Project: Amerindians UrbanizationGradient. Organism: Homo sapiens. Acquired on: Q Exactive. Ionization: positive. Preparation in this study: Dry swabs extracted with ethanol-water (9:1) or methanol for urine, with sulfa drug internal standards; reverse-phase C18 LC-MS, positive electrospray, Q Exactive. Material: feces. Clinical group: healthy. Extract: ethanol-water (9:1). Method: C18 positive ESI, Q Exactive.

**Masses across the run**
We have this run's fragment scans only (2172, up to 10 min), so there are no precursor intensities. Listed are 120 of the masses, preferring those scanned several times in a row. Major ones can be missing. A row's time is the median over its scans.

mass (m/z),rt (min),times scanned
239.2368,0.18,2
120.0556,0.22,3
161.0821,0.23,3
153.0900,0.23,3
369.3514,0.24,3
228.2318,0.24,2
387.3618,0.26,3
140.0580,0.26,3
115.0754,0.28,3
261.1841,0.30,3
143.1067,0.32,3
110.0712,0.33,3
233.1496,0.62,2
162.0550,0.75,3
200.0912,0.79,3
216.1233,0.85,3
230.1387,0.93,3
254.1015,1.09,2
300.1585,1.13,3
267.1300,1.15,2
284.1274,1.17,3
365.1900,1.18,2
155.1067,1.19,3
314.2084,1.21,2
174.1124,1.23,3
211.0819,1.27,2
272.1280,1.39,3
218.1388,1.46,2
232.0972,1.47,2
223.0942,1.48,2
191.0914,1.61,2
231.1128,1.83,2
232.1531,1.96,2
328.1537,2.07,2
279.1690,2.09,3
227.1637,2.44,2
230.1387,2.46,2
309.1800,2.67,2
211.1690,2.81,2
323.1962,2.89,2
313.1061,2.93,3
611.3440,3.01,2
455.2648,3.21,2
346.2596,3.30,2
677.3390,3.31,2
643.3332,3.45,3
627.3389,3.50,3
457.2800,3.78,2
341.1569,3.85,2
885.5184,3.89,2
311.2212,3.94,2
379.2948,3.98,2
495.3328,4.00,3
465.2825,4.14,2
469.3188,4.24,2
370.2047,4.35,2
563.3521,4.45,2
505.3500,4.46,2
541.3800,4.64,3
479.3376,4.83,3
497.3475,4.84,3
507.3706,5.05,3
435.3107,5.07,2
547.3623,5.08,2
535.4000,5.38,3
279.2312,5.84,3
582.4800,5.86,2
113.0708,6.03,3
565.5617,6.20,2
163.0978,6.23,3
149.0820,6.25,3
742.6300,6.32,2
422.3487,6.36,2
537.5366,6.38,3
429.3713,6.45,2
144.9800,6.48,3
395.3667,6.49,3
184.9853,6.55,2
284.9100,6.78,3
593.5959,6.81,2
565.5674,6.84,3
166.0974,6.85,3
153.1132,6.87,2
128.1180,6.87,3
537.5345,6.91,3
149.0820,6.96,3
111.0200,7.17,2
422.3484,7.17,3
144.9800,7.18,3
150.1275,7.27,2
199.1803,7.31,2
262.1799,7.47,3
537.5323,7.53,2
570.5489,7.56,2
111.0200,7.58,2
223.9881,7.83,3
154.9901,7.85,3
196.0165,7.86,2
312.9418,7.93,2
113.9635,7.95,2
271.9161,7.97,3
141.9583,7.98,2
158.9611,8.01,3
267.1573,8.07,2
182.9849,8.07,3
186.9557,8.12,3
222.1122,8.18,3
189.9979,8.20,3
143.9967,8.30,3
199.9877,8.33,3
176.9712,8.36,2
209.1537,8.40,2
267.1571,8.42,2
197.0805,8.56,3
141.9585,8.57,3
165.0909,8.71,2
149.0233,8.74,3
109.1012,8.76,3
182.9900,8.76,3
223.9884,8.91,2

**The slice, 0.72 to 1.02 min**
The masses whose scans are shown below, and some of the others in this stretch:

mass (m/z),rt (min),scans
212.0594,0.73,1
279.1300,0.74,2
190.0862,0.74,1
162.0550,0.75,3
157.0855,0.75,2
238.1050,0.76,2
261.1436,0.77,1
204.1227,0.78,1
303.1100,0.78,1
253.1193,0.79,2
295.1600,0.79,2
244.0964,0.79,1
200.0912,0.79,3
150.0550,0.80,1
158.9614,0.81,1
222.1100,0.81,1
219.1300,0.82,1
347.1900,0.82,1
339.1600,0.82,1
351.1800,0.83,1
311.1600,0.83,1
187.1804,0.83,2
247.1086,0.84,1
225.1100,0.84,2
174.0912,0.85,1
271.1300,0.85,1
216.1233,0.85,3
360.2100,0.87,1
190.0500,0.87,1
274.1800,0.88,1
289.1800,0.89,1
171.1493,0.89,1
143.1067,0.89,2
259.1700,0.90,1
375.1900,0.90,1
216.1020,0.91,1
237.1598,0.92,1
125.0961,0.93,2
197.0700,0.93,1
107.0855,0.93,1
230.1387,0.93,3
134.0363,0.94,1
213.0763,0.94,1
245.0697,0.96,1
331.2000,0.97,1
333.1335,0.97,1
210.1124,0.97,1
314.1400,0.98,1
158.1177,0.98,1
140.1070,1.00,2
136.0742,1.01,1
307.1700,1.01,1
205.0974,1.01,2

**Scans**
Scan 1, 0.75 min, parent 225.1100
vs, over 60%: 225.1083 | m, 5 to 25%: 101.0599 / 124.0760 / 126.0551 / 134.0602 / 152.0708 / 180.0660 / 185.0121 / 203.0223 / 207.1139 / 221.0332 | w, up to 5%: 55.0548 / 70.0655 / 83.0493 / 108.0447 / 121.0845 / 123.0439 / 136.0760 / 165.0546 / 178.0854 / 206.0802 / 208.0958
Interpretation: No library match. No confident formula. Fragments with one fitting formula: 152.0708 C8H10NO2+, 101.0599 C5H9O2+, 83.0493 C5H7O+, 70.0655 C4H8N+, 55.0548 C4H7+.

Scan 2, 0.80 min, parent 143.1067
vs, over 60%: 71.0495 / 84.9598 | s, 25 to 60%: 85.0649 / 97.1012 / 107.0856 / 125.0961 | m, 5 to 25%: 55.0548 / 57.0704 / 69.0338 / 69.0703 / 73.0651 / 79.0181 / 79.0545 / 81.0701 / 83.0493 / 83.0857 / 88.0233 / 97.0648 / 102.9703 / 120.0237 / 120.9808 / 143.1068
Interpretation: Ion C8H15O2+, likely [M+H]+ of C8H14O2; structure open. (p = 0.87).
Annotated peaks:
  143.1068 C8H15O2+ (precursor)
  125.0961 C8H13O+ (H2O lost)
  107.0856 C8H11+ (2 H2O lost)
  97.1012 C7H13+ (CH2O2 lost)
  97.0648 C6H9O+ (C2H6O lost)
  85.0649 C5H9O+ (C3H6O lost)
  83.0857 C6H11+ (C2H4O2 lost)
  83.0493 C5H7O+ (C3H8O lost)
  81.0701 C6H9+ (C2H6O2 lost)
  79.0545 C6H7+
  73.0651 C4H9O+ (C4H6O lost)
  71.0495 C4H7O+ (C4H8O lost)
  69.0703 C5H9+ (C3H6O2 lost)
  69.0338 C4H5O+ (C4H10O lost)
  57.0704 C4H9+ (C4H6O2 lost)
  55.0548 C4H7+ (C4H8O2 lost)

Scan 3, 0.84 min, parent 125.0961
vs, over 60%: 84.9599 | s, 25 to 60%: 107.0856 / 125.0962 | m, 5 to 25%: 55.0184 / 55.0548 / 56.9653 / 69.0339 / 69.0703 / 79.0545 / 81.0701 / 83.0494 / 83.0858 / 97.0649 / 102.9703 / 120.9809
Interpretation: Comes out with scan 2, and the two masses fit one molecule, C8H14O2, as [M+H]+ there and [M+H-H2O]+ here. The ion is then C8H13O+.

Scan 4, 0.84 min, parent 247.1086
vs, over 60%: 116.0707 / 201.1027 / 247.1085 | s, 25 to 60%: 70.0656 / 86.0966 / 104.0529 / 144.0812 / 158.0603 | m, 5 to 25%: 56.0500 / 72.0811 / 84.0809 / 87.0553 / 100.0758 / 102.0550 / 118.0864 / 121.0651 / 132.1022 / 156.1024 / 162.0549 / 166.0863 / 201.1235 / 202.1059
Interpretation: Ion C13H15N2O3+, likely [M+H]+ of C13H14N2O3; structure open. (p = 0.79).
Annotated peaks:
  247.1085 C13H15N2O3+ (precursor)
  201.1027 C12H13N2O+ (CH2O2 lost)
  166.0863 C9H12NO2+ (C4H3NO lost)
  162.0549 C9H8NO2+ (C4H7NO lost)
  158.0603 C10H8NO+ (C3H7NO2 lost)
  144.0812 C10H10N+
  121.0651 C8H9O+
  116.0707 C5H10NO2+
  102.0550 C4H8NO2+
  100.0758 C5H10NO+
  87.0553 C3H7N2O+
  84.0809 C5H10N+
  72.0811 C4H10N+
  70.0656 C4H8N+
  56.0500 C3H6N+

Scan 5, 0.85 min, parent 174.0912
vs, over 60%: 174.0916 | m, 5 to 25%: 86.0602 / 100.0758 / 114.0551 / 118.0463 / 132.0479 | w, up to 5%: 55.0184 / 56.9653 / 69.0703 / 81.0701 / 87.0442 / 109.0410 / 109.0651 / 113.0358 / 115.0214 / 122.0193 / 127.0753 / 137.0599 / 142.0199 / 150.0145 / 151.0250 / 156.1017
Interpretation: Ion C11H12NO+, likely [M+H]+ of C11H11NO; structure open.

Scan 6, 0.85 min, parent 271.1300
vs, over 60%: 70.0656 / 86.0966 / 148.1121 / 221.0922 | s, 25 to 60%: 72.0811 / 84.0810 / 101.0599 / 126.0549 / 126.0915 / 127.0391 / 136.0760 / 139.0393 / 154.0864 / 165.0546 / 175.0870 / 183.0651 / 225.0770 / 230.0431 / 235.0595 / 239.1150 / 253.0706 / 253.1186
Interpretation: Ion formula probably C12H19N2O5+. Another ion of the same compound would help confirm this. (p = 0.64).
Annotated peaks:
  253.1186 C12H17N2O4+ (H2O lost)
  221.0922 C11H13N2O3+
  183.0651 C9H11O4+ (C3H8N2O lost)
  175.0870 C10H11N2O+
  165.0546 C9H9O3+
  154.0864 C8H12NO2+
  148.1121 C10H14N+
  139.0393 C7H7O3+
  136.0760 C8H10NO+
  127.0391 C6H7O3+
  126.0915 C7H12NO+
  126.0549 C6H8NO2+
  101.0599 C5H9O2+
  86.0966 C5H12N+
  84.0810 C5H10N+
  72.0811 C4H10N+
  70.0656 C4H8N+

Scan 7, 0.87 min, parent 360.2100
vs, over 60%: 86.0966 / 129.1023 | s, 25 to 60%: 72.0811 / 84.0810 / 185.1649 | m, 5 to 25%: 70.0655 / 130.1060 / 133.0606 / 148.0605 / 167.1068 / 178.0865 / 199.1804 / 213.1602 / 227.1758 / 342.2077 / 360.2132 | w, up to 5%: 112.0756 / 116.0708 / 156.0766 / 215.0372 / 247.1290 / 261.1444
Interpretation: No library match. No confident formula. Fragments with one fitting formula: 129.1023 C6H13N2O+, 86.0966 C5H12N+, 84.0810 C5H10N+, 72.0811 C4H10N+, 70.0655 C4H8N+.

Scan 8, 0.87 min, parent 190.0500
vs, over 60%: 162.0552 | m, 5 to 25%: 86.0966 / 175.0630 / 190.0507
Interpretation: Ion C10H8NO3+, likely [M+H]+ of C10H7NO3; structure open. A better scan would help confirm this. (p = 0.93).
Annotated peaks:
  190.0507 C10H8NO3+ (precursor)
  162.0552 C9H8NO2+ (CO lost)

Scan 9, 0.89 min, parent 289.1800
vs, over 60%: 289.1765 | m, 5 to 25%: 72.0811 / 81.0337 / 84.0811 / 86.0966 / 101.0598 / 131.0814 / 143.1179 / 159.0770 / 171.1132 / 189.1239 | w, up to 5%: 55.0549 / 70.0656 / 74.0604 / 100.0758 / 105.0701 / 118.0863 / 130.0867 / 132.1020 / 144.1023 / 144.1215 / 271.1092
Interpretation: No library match. No confident formula. Fragments with one fitting formula: 143.1179 C7H15N2O+, 105.0701 C8H9+, 101.0598 C5H9O2+, 100.0758 C5H10NO+, 86.0966 C5H12N+, 84.0811 C5H10N+, 81.0337 C5H5O+, 74.0604 C3H8NO+, 72.0811 C4H10N+, 70.0656 C4H8N+, 55.0549 C4H7+.

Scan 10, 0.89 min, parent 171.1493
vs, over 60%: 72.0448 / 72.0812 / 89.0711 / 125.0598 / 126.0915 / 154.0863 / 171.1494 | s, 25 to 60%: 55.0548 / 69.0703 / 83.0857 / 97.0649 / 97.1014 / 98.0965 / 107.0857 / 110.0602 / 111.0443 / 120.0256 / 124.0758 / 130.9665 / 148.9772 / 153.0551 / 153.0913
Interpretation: Ion formula probably C9H19N2O+. A better scan would help confirm this. (p = 0.69).
Annotated peaks:
  171.1494 C9H19N2O+ (precursor)
  126.0915 C7H12NO+ (C2H7N lost)
  107.0857 C8H11+
  98.0965 C6H12N+ (C3H7NO lost)
  97.1014 C7H13+ (C2H6N2O lost)
  97.0649 C6H9O+ (C3H10N2 lost)
  89.0711 C3H9N2O+ (C6H10 lost)
  83.0857 C6H11+ (C3H8N2O lost)
  72.0812 C4H10N+ (C5H9NO lost)
  72.0448 C3H6NO+ (C6H13N lost)
  69.0703 C5H9+
  55.0548 C4H7+

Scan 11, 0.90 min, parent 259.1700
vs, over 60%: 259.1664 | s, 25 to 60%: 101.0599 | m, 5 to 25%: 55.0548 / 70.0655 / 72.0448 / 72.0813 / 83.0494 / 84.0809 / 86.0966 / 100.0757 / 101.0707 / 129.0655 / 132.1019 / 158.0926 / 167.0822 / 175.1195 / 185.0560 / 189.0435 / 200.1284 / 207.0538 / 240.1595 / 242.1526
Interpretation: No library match. No confident formula. Fragments with one fitting formula: 101.0599 C5H9O2+, 86.0966 C5H12N+, 84.0809 C5H10N+, 83.0494 C5H7O+, 72.0813 C4H10N+, 70.0655 C4H8N+, 55.0548 C4H7+.

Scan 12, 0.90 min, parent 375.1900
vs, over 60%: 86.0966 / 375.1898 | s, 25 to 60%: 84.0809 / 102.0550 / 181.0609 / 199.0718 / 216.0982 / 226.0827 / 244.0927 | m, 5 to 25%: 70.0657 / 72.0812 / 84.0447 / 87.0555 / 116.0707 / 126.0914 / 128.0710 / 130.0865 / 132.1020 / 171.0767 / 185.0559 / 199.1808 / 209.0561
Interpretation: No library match. No confident formula. Fragments with one fitting formula: 171.0767 C7H11N2O3+, 132.1020 C6H14NO2+, 130.0865 C6H12NO2+, 128.0710 C6H10NO2+, 126.0914 C7H12NO+, 116.0707 C5H10NO2+, 102.0550 C4H8NO2+, 87.0555 C3H7N2O+, 86.0966 C5H12N+, 84.0809 C5H10N+, 84.0447 C4H6NO+, 72.0812 C4H10N+, 70.0657 C4H8N+.

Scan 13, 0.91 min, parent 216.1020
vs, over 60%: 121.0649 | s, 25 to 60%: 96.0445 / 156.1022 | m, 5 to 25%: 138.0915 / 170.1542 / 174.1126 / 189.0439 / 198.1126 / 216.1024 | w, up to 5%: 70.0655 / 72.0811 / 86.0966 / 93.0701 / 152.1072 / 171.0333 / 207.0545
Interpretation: Ion formula probably C13H14NO2+. (p = 0.70).
Annotated peaks:
  216.1024 C13H14NO2+ (precursor)
  121.0649 C8H9O+ (C5H5NO lost)
  96.0445 C5H6NO+
  93.0701 C7H9+
  70.0655 C4H8N+

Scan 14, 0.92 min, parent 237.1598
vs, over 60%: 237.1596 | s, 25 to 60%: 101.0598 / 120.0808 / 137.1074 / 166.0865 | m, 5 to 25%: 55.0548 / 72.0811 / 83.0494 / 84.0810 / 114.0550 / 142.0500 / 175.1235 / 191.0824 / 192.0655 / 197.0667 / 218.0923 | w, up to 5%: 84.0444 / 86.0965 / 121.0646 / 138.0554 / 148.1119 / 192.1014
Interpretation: Ion formula probably C13H21N2O2+. A better scan would help confirm this. (p = 0.81).
Annotated peaks:
  237.1596 C13H21N2O2+ (precursor)
  192.1014 C11H14NO2+ (C2H7N lost)
  175.1235 C11H15N2+ (C2H6O2 lost)
  166.0865 C9H12NO2+ (C4H9N lost)
  148.1119 C10H14N+ (C3H7NO2 lost)
  138.0554 C7H8NO2+ (C6H13N lost)
  137.1074 C8H13N2+
  121.0646 C8H9O+
  120.0808 C8H10N+
  114.0550 C5H8NO2+
  101.0598 C5H9O2+
  86.0965 C5H12N+
  84.0810 C5H10N+
  84.0444 C4H6NO+
  83.0494 C5H7O+
  72.0811 C4H10N+
  55.0548 C4H7+

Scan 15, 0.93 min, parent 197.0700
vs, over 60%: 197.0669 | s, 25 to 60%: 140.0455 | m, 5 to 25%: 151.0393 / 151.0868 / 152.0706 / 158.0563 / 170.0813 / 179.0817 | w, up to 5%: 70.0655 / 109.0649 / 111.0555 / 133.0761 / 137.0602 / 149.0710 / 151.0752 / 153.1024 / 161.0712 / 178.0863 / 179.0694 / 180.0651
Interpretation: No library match. No confident formula. Fragments with one fitting formula: 152.0706 C8H10NO2+, 137.0602 C8H9O2+, 70.0655 C4H8N+.

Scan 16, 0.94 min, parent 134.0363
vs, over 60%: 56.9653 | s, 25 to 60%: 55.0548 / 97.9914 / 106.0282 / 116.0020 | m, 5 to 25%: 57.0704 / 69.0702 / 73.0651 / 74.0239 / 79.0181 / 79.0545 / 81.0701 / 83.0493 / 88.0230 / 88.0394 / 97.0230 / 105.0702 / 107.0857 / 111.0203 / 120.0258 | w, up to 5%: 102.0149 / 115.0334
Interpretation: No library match. No confident formula. Fragments with one fitting formula: 83.0493 C5H7O+, 79.0181 C5H3O+, 73.0651 C4H9O+, 69.0702 C5H9+, 57.0704 C4H9+, 55.0548 C4H7+.

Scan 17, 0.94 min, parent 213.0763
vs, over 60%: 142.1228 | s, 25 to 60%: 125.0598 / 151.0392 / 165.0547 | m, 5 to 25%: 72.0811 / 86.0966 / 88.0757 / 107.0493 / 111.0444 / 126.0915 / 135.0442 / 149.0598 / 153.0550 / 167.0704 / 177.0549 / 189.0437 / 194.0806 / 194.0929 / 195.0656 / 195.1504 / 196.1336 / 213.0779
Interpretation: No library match. No confident formula. Losses from the precursor: 2 H2O to 177.0549, CH2O2 to 167.0704, C2H4O2 to 153.0550, CH2O2 + H2O to 149.0598. Fragments with one fitting formula: 153.0550 C8H9O3+, 125.0598 C7H9O2+, 111.0444 C6H7O2+, 107.0493 C7H7O+.

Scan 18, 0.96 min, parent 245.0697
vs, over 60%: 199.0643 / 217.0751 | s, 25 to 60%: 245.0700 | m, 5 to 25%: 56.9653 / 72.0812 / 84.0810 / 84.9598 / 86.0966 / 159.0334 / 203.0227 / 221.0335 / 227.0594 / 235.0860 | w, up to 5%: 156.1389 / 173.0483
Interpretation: Likely metal adduct ion. (p = 0.85)

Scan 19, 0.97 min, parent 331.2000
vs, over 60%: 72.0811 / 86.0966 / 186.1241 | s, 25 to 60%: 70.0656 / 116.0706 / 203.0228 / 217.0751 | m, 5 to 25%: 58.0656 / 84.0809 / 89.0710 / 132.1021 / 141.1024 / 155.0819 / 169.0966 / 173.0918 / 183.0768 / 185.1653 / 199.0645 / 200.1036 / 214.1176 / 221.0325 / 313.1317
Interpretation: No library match. No confident formula. Fragments with one fitting formula: 173.0918 C7H13N2O3+, 155.0819 C7H11N2O2+, 141.1024 C7H13N2O+, 132.1021 C6H14NO2+, 116.0706 C5H10NO2+, 89.0710 C3H9N2O+, 86.0966 C5H12N+, 84.0809 C5H10N+, 72.0811 C4H10N+, 70.0656 C4H8N+, 58.0656 C3H8N+.

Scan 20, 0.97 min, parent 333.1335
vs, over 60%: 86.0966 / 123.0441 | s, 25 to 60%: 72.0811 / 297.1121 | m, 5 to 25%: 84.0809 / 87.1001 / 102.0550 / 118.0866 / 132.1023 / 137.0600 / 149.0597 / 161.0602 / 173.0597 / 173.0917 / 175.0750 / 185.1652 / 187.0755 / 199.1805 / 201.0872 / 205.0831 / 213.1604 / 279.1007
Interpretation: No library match. No confident formula. Losses from the precursor: 2 H2O to 297.1121, C6H10O4 to 187.0755. Fragments with one fitting formula: 173.0917 C7H13N2O3+, 132.1023 C6H14NO2+, 123.0441 C7H7O2+, 118.0866 C5H12NO2+, 102.0550 C4H8NO2+, 86.0966 C5H12N+, 84.0809 C5H10N+, 72.0811 C4H10N+.

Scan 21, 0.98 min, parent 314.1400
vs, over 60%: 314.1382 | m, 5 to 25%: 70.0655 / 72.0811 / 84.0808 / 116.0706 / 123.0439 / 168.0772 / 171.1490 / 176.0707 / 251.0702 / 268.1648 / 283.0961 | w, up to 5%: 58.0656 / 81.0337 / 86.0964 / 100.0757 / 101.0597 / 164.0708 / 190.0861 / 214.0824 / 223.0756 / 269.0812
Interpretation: Ion formula probably C18H20NO4+. This spectrum alone may not be enough to confirm it. (p = 0.54).
Annotated peaks:
  314.1382 C18H20NO4+ (precursor)
  283.0961 C17H15O4+ (CH5N lost)
  269.0812 C16H13O4+ (C2H7N lost)
  251.0702 C16H11O3+
  223.0756 C15H11O2+ (C3H9NO2 lost)
  190.0861 C11H12NO2+
  176.0707 C10H10NO2+
  168.0772 C9H12O3+•
  164.0708 C9H10NO2+
  123.0439 C7H7O2+
  116.0706 C5H10NO2+
  101.0597 C5H9O2+
  100.0757 C5H10NO+
  86.0964 C5H12N+
  84.0808 C5H10N+
  81.0337 C5H5O+
  72.0811 C4H10N+
  70.0655 C4H8N+
  58.0656 C3H8N+
Candidates for C18H19NO4 [M+H]+, with the chance of each:
  Coumarin 314, CCOC(=O)c1cc2cc3c4c(c2oc1=O)CCCN4CCC3: 41%
  not listed: 59%

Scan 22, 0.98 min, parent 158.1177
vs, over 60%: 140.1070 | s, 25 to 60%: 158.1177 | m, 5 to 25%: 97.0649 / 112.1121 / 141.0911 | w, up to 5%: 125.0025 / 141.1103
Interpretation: Ion formula probably C8H16NO2+. A better scan would help confirm this. (p = 0.87).
Annotated peaks:
  158.1177 C8H16NO2+ (precursor)
  141.0911 C8H13O2+ (NH3 lost)
  140.1070 C8H14NO+ (H2O lost)
  112.1121 C7H14N+ (CH2O2 lost)
  97.0649 C6H9O+ (C2H7NO lost)

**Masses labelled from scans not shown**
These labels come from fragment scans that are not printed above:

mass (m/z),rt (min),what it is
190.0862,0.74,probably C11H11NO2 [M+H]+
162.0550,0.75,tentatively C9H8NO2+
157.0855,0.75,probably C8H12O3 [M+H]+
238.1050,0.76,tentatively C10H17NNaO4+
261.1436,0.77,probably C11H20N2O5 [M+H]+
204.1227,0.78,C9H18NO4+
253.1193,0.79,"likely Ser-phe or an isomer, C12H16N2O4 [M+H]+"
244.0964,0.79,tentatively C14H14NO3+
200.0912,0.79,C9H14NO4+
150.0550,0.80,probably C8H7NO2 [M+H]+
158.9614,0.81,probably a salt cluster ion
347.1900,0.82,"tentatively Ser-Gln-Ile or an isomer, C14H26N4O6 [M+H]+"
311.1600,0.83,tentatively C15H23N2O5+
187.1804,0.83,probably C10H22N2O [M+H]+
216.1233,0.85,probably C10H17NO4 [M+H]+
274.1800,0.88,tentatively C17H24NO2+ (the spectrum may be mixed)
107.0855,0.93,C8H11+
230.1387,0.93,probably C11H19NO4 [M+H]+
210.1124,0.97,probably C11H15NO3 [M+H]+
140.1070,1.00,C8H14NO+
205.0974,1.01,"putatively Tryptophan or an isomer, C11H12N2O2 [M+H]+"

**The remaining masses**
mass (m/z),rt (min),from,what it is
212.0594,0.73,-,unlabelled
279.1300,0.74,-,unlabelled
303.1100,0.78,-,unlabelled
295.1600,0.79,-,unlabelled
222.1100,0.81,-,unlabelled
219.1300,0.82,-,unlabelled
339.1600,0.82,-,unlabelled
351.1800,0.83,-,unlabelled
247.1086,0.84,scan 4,probably C13H14N2O3 [M+H]+
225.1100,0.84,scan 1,unlabelled
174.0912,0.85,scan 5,probably C11H11NO [M+H]+
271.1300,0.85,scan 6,tentatively C12H19N2O5+
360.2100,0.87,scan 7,unlabelled
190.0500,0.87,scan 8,probably C10H7NO3 [M+H]+
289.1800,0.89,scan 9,unlabelled
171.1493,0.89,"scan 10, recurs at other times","tentatively C9H19N2O+ (perhaps background, or a peak's tail)"
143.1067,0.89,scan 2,probably C8H14O2 [M+H]+
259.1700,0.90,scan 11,unlabelled
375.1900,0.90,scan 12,unlabelled
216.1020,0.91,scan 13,tentatively C13H14NO2+
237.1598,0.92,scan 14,tentatively C13H21N2O2+
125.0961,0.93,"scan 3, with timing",probably [M+H-H2O]+ of the molecule that gives 143.1067 (C8H14O2)
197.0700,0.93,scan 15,unlabelled
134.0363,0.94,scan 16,unlabelled
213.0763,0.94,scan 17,unlabelled
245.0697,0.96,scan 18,probably a metal adduct ion
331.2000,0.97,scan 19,unlabelled
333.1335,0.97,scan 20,unlabelled
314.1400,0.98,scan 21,tentatively C18H20NO4+
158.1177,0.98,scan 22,tentatively C8H16NO2+
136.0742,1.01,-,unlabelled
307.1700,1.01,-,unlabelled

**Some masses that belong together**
- At 0.89 min, 2 masses probably come from one molecule, C8H14O2: 143.1067 [M+H]+ and 125.0961 [M+H-H2O]+.